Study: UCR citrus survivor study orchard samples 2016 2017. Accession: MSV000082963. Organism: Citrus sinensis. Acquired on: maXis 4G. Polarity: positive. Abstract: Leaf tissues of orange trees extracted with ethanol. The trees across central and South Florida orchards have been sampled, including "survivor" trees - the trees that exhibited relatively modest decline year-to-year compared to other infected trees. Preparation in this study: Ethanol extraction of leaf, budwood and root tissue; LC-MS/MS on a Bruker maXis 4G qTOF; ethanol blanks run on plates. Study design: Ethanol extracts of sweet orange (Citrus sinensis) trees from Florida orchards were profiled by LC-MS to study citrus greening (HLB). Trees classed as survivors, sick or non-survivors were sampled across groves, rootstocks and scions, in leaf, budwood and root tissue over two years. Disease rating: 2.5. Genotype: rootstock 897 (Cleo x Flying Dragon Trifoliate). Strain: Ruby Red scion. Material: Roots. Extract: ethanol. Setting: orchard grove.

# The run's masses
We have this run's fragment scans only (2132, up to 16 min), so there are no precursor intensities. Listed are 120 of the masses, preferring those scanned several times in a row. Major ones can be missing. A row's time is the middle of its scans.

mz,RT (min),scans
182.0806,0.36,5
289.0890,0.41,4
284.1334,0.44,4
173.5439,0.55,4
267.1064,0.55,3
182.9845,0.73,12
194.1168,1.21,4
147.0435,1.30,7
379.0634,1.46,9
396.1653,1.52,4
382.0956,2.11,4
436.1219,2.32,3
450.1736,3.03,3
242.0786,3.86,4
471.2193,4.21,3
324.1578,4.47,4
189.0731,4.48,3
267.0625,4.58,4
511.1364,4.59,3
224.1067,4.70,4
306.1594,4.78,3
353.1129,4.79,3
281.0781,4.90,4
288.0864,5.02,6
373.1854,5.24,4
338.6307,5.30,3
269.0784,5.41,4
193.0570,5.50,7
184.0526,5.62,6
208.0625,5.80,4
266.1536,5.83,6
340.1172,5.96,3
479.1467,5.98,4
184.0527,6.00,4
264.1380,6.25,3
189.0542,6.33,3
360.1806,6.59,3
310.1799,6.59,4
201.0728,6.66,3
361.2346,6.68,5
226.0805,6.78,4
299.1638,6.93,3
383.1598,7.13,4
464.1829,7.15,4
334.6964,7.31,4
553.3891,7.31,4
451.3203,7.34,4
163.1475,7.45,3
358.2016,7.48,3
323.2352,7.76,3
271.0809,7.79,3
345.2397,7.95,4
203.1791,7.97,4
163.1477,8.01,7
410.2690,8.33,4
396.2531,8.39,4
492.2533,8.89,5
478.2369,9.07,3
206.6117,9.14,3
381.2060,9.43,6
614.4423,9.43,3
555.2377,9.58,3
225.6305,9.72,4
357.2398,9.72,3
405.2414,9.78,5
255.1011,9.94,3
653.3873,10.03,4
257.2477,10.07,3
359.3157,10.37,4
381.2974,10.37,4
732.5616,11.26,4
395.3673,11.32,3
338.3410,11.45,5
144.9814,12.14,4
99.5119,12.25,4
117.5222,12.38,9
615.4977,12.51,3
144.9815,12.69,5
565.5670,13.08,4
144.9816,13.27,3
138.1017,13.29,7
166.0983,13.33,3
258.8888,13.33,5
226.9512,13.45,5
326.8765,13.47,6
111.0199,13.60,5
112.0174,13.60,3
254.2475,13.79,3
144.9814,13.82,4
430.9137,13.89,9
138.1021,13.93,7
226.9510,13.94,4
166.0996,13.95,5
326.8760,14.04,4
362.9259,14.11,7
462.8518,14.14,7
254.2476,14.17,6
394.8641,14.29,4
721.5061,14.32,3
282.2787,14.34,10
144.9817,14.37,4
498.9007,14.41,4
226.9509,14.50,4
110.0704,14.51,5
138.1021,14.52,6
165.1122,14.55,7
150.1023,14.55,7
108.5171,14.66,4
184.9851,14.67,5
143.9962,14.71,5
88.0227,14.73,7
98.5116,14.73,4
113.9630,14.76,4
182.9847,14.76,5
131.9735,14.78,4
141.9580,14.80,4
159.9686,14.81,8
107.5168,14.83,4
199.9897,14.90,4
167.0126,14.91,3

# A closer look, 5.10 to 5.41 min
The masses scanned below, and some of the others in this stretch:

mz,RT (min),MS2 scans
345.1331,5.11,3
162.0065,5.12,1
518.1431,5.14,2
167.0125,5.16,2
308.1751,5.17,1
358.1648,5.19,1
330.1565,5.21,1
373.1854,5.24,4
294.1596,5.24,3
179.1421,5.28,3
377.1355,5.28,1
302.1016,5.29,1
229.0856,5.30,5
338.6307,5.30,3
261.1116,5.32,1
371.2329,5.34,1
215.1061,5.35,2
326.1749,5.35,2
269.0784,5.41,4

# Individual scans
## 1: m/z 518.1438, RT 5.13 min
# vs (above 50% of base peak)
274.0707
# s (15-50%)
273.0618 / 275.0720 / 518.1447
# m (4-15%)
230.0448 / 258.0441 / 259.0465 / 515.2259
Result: Likely formula C28H23NO9 ([M+H]+, ion C28H24NO9+). Estimated probability 0.94. Class: Quinolines and derivatives.
Ranked candidates for C28H23NO9 [M+H]+: COc1cc(O)c2c(=O)c3ccc(O)c(OC4c5c(ccc6ccc(=O)oc56)OC(C)(C)C4O)c3[nH]c2c1 0.25; Cn1c2cc(O)cc(O)c2c(=O)c2ccc(O)c(OC3c4c(ccc5ccc(=O)oc45)OC(C)(C)C3O)c21 (in silico) 0.03; something else 0.72
Peak formulas, by exact mass: 230.0448 C12H8NO4+; 274.0707 C14H12NO5+; 518.1447 C28H24NO9+ (precursor)

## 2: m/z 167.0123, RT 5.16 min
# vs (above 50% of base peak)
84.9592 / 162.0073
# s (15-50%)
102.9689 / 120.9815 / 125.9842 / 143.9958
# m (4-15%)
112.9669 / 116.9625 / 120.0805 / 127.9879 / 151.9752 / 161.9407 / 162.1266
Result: Likely inorganic or metal-containing ion. Estimated probability 0.80.

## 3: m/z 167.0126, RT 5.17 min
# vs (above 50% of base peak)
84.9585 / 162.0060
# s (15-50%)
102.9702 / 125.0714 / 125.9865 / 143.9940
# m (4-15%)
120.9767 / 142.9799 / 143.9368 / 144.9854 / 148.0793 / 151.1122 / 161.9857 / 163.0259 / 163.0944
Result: Likely inorganic or metal-containing ion. Estimated probability 0.80.

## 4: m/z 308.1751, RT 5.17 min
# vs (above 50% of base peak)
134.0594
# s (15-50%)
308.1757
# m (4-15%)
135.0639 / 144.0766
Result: Likely formula C19H21N3O ([M+H]+, ion C19H22N3O+). This scan alone may not settle the call. Estimated probability 0.77.
Ranked candidates for C19H21N3O [M+H]+: Evodiamide, CNc1ccccc1C(=O)N(C)CCc1c[nH]c2ccccc12 0.11; something else 0.89
Peak formulas, by exact mass: 134.0594 C8H8NO+ (C11H14N2 lost); 308.1757 C19H22N3O+ (precursor)

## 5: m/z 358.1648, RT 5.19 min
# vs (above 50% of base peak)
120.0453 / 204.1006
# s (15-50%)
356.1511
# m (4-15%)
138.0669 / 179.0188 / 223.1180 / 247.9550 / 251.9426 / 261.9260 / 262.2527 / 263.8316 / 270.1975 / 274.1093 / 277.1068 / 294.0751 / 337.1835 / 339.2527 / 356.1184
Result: Ion formula probably C20H24NO5+. Estimated probability 0.84.
Peak formulas, by exact mass: 204.1006 C12H14NO2+ (C8H10O3 lost); 277.1068 C15H17O5+ (C5H7N lost)

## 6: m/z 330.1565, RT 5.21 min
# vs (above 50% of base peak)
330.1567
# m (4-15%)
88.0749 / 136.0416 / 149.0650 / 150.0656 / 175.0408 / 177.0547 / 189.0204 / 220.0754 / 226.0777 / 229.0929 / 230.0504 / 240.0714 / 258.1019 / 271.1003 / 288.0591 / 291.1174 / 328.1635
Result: Appears at about the same time as scan 4, and together they fit one molecule, C19H21N3O, as [M+H]+ there and [M+Na]+ here. The ion is then C19H21N3NaO+.

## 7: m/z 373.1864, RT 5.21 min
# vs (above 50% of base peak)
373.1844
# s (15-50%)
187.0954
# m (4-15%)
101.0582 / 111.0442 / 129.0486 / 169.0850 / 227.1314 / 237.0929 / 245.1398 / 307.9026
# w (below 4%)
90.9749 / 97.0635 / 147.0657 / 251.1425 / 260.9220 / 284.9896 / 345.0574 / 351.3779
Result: Composition C18H29O8+; not identified further. This scan alone may not settle the call.

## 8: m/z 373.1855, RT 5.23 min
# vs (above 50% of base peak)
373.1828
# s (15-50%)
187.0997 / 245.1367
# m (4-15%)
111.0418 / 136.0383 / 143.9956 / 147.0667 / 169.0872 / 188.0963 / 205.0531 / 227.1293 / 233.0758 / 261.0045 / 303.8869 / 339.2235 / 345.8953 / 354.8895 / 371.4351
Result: Composition C18H29O8+; not identified further. This scan alone may not settle the call.

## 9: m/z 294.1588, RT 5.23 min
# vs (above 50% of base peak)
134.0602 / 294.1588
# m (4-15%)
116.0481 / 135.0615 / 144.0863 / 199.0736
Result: Likely formula C18H19N3O ([M+H]+, ion C18H20N3O+). This scan alone may not settle the call. Estimated probability 0.85.
Ranked candidates for C18H19N3O [M+H]+: N-[2-(1H-indol-3-yl)ethyl]-2-(methylamino)benzamide, CNc1ccccc1C(=O)NCCc1c[nH]c2ccccc12 0.22; something else 0.78
Peak formulas, by exact mass: 116.0481 C8H6N+ (C10H14N2O lost); 134.0602 C8H8NO+ (C10H12N2 lost); 294.1588 C18H20N3O+ (precursor)

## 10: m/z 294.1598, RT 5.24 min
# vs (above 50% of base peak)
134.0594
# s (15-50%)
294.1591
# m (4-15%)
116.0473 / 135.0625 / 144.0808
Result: Likely formula C18H19N3O ([M+H]+, ion C18H20N3O+). This scan alone may not settle the call. Estimated probability 0.85.
Ranked candidates for C18H19N3O [M+H]+: N-[2-(1H-indol-3-yl)ethyl]-2-(methylamino)benzamide, CNc1ccccc1C(=O)NCCc1c[nH]c2ccccc12 0.22; something else 0.78
Peak formulas, by exact mass: 134.0594 C8H8NO+ (C10H12N2 lost); 144.0808 C10H10N+ (C8H10N2O lost); 294.1591 C18H20N3O+ (precursor)

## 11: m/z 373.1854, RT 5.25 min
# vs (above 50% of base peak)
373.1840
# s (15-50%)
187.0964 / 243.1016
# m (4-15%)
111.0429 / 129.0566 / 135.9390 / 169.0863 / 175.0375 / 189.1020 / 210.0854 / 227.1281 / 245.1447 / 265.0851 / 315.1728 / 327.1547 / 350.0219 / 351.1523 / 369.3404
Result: Composition C18H29O8+; not identified further. This scan alone may not settle the call.

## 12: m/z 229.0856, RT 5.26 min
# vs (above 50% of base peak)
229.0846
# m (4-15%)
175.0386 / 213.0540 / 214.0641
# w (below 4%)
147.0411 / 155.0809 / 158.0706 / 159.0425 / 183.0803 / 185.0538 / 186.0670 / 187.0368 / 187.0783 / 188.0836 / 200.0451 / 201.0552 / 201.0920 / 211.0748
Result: Likely formula C14H12O3 ([M+H]+, ion C14H13O3+). Estimated probability 0.93.
Ranked candidates for C14H12O3 [M+H]+: Seselin, CC1(C)C=Cc2c(ccc3ccc(=O)oc23)O1 0.18; Xanthyletin, CC1(C)C=Cc2cc3ccc(=O)oc3cc2O1 0.11; something else 0.71
Peak formulas, by exact mass: 159.0425 C10H7O2+ (C4H6O lost); 175.0386 C10H7O3+ (C4H6 lost); 183.0803 C13H11O+ (CH2O2 lost); 187.0368 C11H7O3+ (C3H6 lost); 201.0552 C12H9O3+ (C2H4 lost); 211.0748 C14H11O2+ (H2O lost); 213.0540 C13H9O3+ (CH4 lost); 229.0846 C14H13O3+ (precursor)

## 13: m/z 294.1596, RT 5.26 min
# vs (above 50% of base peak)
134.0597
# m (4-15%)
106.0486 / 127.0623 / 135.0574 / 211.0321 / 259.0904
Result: Ion formula probably C18H20N3O+. Estimated probability 0.58.
Peak formulas, by exact mass: 134.0597 C8H8NO+ (C10H12N2 lost)

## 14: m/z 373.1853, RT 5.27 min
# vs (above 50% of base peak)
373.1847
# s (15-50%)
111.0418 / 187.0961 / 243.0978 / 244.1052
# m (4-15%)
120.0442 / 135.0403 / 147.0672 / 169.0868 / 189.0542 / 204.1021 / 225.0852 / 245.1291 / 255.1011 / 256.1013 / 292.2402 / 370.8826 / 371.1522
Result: Composition C18H29O8+; not identified further. This scan alone may not settle the call.

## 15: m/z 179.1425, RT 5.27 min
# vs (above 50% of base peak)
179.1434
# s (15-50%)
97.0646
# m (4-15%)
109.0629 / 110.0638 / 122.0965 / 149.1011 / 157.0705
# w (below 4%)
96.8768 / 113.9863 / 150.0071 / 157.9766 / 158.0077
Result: Ion formula probably C12H19O+. Estimated probability 0.86.
Ranked candidates for C12H18O [M+H]+: 4a,8-Dimethyl-4,4a,5,6,7,8-hexahydro-3H-, CC1CCCC2(C)CCC(=O)C=C12 0.20; 2-[(Z)-hex-2-enyl]-3-methylcyclopent-2-en-1-one, CCCC=CCC1=C(C)CCC1=O 0.05; CC1CCCC2(C)CC(O)=CC=C12 (in silico) 0.03; something else 0.72
Peak formulas, by exact mass: 97.0646 C6H9O+ (C6H10 lost); 109.0629 C7H9O+ (C5H10 lost); 179.1434 C12H19O+ (precursor)

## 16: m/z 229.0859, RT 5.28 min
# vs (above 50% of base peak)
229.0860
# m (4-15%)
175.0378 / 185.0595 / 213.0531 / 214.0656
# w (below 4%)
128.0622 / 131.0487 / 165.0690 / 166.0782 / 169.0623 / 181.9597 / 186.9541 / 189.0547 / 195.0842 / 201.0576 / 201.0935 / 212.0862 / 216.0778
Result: Composition C14H13O3+; not identified further.

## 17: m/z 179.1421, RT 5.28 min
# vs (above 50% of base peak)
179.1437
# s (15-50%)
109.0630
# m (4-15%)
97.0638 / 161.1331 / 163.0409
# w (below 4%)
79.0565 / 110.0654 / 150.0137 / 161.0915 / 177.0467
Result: Likely formula C12H18O ([M+H]+, ion C12H19O+). This scan alone may not settle the call. Estimated probability 0.83.
Ranked candidates for C12H18O [M+H]+: 4a,8-Dimethyl-4,4a,5,6,7,8-hexahydro-3H-, CC1CCCC2(C)CCC(=O)C=C12 0.15; 4a,7-dimethyl-3,4,5,6,7,8-hexahydronaphthalen-2-one, CC1CCC2(C)CCC(=O)C=C2C1 0.09; CC12CCCCCC1=CC(=O)CC2 0.05; something else 0.71
Peak formulas, by exact mass: 97.0638 C6H9O+ (C6H10 lost); 109.0630 C7H9O+ (C5H10 lost); 161.1331 C12H17+ (H2O lost); 179.1437 C12H19O+ (precursor)

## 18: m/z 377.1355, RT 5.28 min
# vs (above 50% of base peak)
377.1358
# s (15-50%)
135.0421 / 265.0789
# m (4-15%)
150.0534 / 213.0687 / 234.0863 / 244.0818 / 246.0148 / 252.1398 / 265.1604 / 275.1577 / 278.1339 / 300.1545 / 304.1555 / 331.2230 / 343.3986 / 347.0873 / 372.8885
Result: Ion formula probably C21H22NaO5+. This scan alone may not settle the call.

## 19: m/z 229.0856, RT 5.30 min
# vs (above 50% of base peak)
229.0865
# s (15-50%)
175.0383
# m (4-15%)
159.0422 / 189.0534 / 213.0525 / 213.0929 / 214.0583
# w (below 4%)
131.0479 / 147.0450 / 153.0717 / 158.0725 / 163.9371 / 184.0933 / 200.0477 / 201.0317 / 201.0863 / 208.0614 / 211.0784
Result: Composition C14H13O3+; not identified further. Estimated probability 1.00. Class: Coumarins and derivatives.
Ranked candidates: angenomalin, C=C(C)C1Cc2c(ccc3ccc(=O)oc23)O1 as [M+H]+ 0.11; Marmesin, CC(C)(O)C1Cc2cc3ccc(=O)oc3cc2O1 as [M+H-H2O]+ 0.07; 2-prop-1-en-2-yl-2,3-dihydrofuro[2,3-g]chromen-6-one, C=C(C)C1Cc2cc3oc(=O)ccc3cc2O1 as [M+H]+ 0.03; something else 0.79
Peak formulas, by exact mass: 131.0479 C9H7O+ (C5H6O2 lost); 159.0422 C10H7O2+ (C4H6O lost); 175.0383 C10H7O3+ (C4H6 lost); 189.0534 C11H9O3+ (C3H4 lost); 213.0525 C13H9O3+ (CH4 lost); 229.0865 C14H13O3+ (precursor)

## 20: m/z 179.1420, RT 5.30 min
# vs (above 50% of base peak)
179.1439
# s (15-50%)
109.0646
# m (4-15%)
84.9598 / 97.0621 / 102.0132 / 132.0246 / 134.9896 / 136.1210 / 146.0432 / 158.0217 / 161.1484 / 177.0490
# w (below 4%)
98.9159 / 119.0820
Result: Ion formula probably C12H19O+. This scan alone may not settle the call.

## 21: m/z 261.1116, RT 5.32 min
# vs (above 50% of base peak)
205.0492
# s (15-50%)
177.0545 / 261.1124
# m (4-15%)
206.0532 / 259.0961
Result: Likely formula C15H16O4 ([M+H]+, ion C15H17O4+). This scan alone may not settle the call. Estimated probability 0.81.
Peak formulas, by exact mass: 177.0545 C10H9O3+ (C5H8O lost); 205.0492 C11H9O4+ (C4H8 lost); 261.1124 C15H17O4+ (precursor)

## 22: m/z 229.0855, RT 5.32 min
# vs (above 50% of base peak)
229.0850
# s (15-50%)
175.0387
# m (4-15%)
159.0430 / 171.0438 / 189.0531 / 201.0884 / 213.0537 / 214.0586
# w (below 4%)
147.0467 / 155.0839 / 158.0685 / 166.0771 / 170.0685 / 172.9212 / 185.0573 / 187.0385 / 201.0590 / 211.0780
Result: Composition C14H13O3+; not identified further. Estimated probability 1.00.
Peak formulas, by exact mass: 155.0839 C12H11+ (C2H2O3 lost); 159.0430 C10H7O2+ (C4H6O lost); 171.0438 C11H7O2+ (C3H6O lost); 175.0387 C10H7O3+ (C4H6 lost); 185.0573 C12H9O2+ (C2H4O lost); 187.0385 C11H7O3+ (C3H6 lost); 189.0531 C11H9O3+ (C3H4 lost); 201.0884 C13H13O2+ (CO lost); 213.0537 C13H9O3+ (CH4 lost); 229.0850 C14H13O3+ (precursor)

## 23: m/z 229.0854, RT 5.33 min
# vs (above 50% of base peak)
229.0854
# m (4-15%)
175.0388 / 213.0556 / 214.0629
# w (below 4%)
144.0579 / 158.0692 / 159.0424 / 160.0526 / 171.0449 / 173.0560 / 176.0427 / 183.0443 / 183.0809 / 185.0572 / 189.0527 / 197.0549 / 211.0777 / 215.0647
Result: Composition C14H13O3+; not identified further.

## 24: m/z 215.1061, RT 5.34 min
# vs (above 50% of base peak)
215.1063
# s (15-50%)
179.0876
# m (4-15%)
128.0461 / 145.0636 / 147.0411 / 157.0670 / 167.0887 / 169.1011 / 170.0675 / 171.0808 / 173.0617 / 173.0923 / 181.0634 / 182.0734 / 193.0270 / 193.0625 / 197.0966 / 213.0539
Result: Composition C14H15O2+; not identified further.

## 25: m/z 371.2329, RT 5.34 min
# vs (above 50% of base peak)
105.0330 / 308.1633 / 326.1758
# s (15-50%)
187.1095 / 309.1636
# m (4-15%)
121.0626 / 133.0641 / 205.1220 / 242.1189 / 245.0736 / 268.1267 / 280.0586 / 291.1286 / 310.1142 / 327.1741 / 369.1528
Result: Ion formula probably C22H31N2O3+. Estimated probability 0.82.
Peak formulas, by exact mass: 105.0330 C7H5O+; 133.0641 C9H9O+; 187.1095 C13H15O+ (C9H16N2O2 lost); 205.1220 C13H17O2+ (C9H14N2O lost); 308.1633 C20H22NO2+; 326.1758 C20H24NO3+ (C2H7N lost)

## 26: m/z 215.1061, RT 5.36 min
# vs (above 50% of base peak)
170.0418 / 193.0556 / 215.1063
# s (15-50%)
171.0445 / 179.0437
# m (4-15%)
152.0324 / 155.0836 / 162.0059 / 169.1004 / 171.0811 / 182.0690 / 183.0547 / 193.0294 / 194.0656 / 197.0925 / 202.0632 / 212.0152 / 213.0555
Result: Composition C14H15O2+; not identified further. This scan alone may not settle the call. Much of the strong signal is not assigned to this ion.

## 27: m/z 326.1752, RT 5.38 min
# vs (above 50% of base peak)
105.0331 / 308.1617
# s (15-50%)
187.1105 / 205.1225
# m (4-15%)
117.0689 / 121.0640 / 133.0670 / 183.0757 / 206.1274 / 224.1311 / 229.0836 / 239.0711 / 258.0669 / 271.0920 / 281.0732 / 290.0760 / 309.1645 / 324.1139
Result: Likely formula C20H23NO3 ([M+H]+, ion C20H24NO3+). Estimated probability 0.89.
Peak formulas, by exact mass: 105.0331 C7H5O+; 117.0689 C9H9+; 121.0640 C8H9O+; 187.1105 C13H15O+ (C7H9NO2 lost); 205.1225 C13H17O2+ (C7H7NO lost); 229.0836 C14H13O3+ (C6H11N lost); 239.0711 C15H11O3+ (C5H13N lost); 308.1617 C20H22NO2+ (H2O lost)

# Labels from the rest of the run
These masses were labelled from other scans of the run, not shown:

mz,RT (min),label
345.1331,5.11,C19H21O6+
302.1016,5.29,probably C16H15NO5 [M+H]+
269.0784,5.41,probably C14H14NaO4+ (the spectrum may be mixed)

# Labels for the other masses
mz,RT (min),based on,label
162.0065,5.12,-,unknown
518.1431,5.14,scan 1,probably C28H23NO9 [M+H]+
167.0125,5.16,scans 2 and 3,probably an inorganic or metal-containing ion
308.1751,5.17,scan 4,probably C19H21N3O [M+H]+
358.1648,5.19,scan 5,tentatively C20H24NO5+
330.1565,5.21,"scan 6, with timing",probably [M+Na]+ of the molecule that gives 308.1751 (C19H21N3O)
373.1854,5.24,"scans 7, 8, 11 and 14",probably C18H29O8+
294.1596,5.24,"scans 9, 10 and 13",probably C18H19N3O [M+H]+
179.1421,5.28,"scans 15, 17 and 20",probably C12H18O [M+H]+
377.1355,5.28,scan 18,tentatively C21H22NaO5+
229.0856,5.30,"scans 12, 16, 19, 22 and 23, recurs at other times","probably C14H12O3 [M+H]+ (perhaps background, or a peak's tail)"
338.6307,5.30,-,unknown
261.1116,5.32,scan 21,probably C15H16O4 [M+H]+
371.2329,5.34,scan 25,tentatively C22H31N2O3+
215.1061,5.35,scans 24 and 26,probably C14H15O2+
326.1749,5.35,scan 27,probably C20H23NO3 [M+H]+

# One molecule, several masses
- At 5.17 min, 2 masses probably come from one molecule, C19H21N3O: 308.1751 [M+H]+ and 330.1565 [M+Na]+.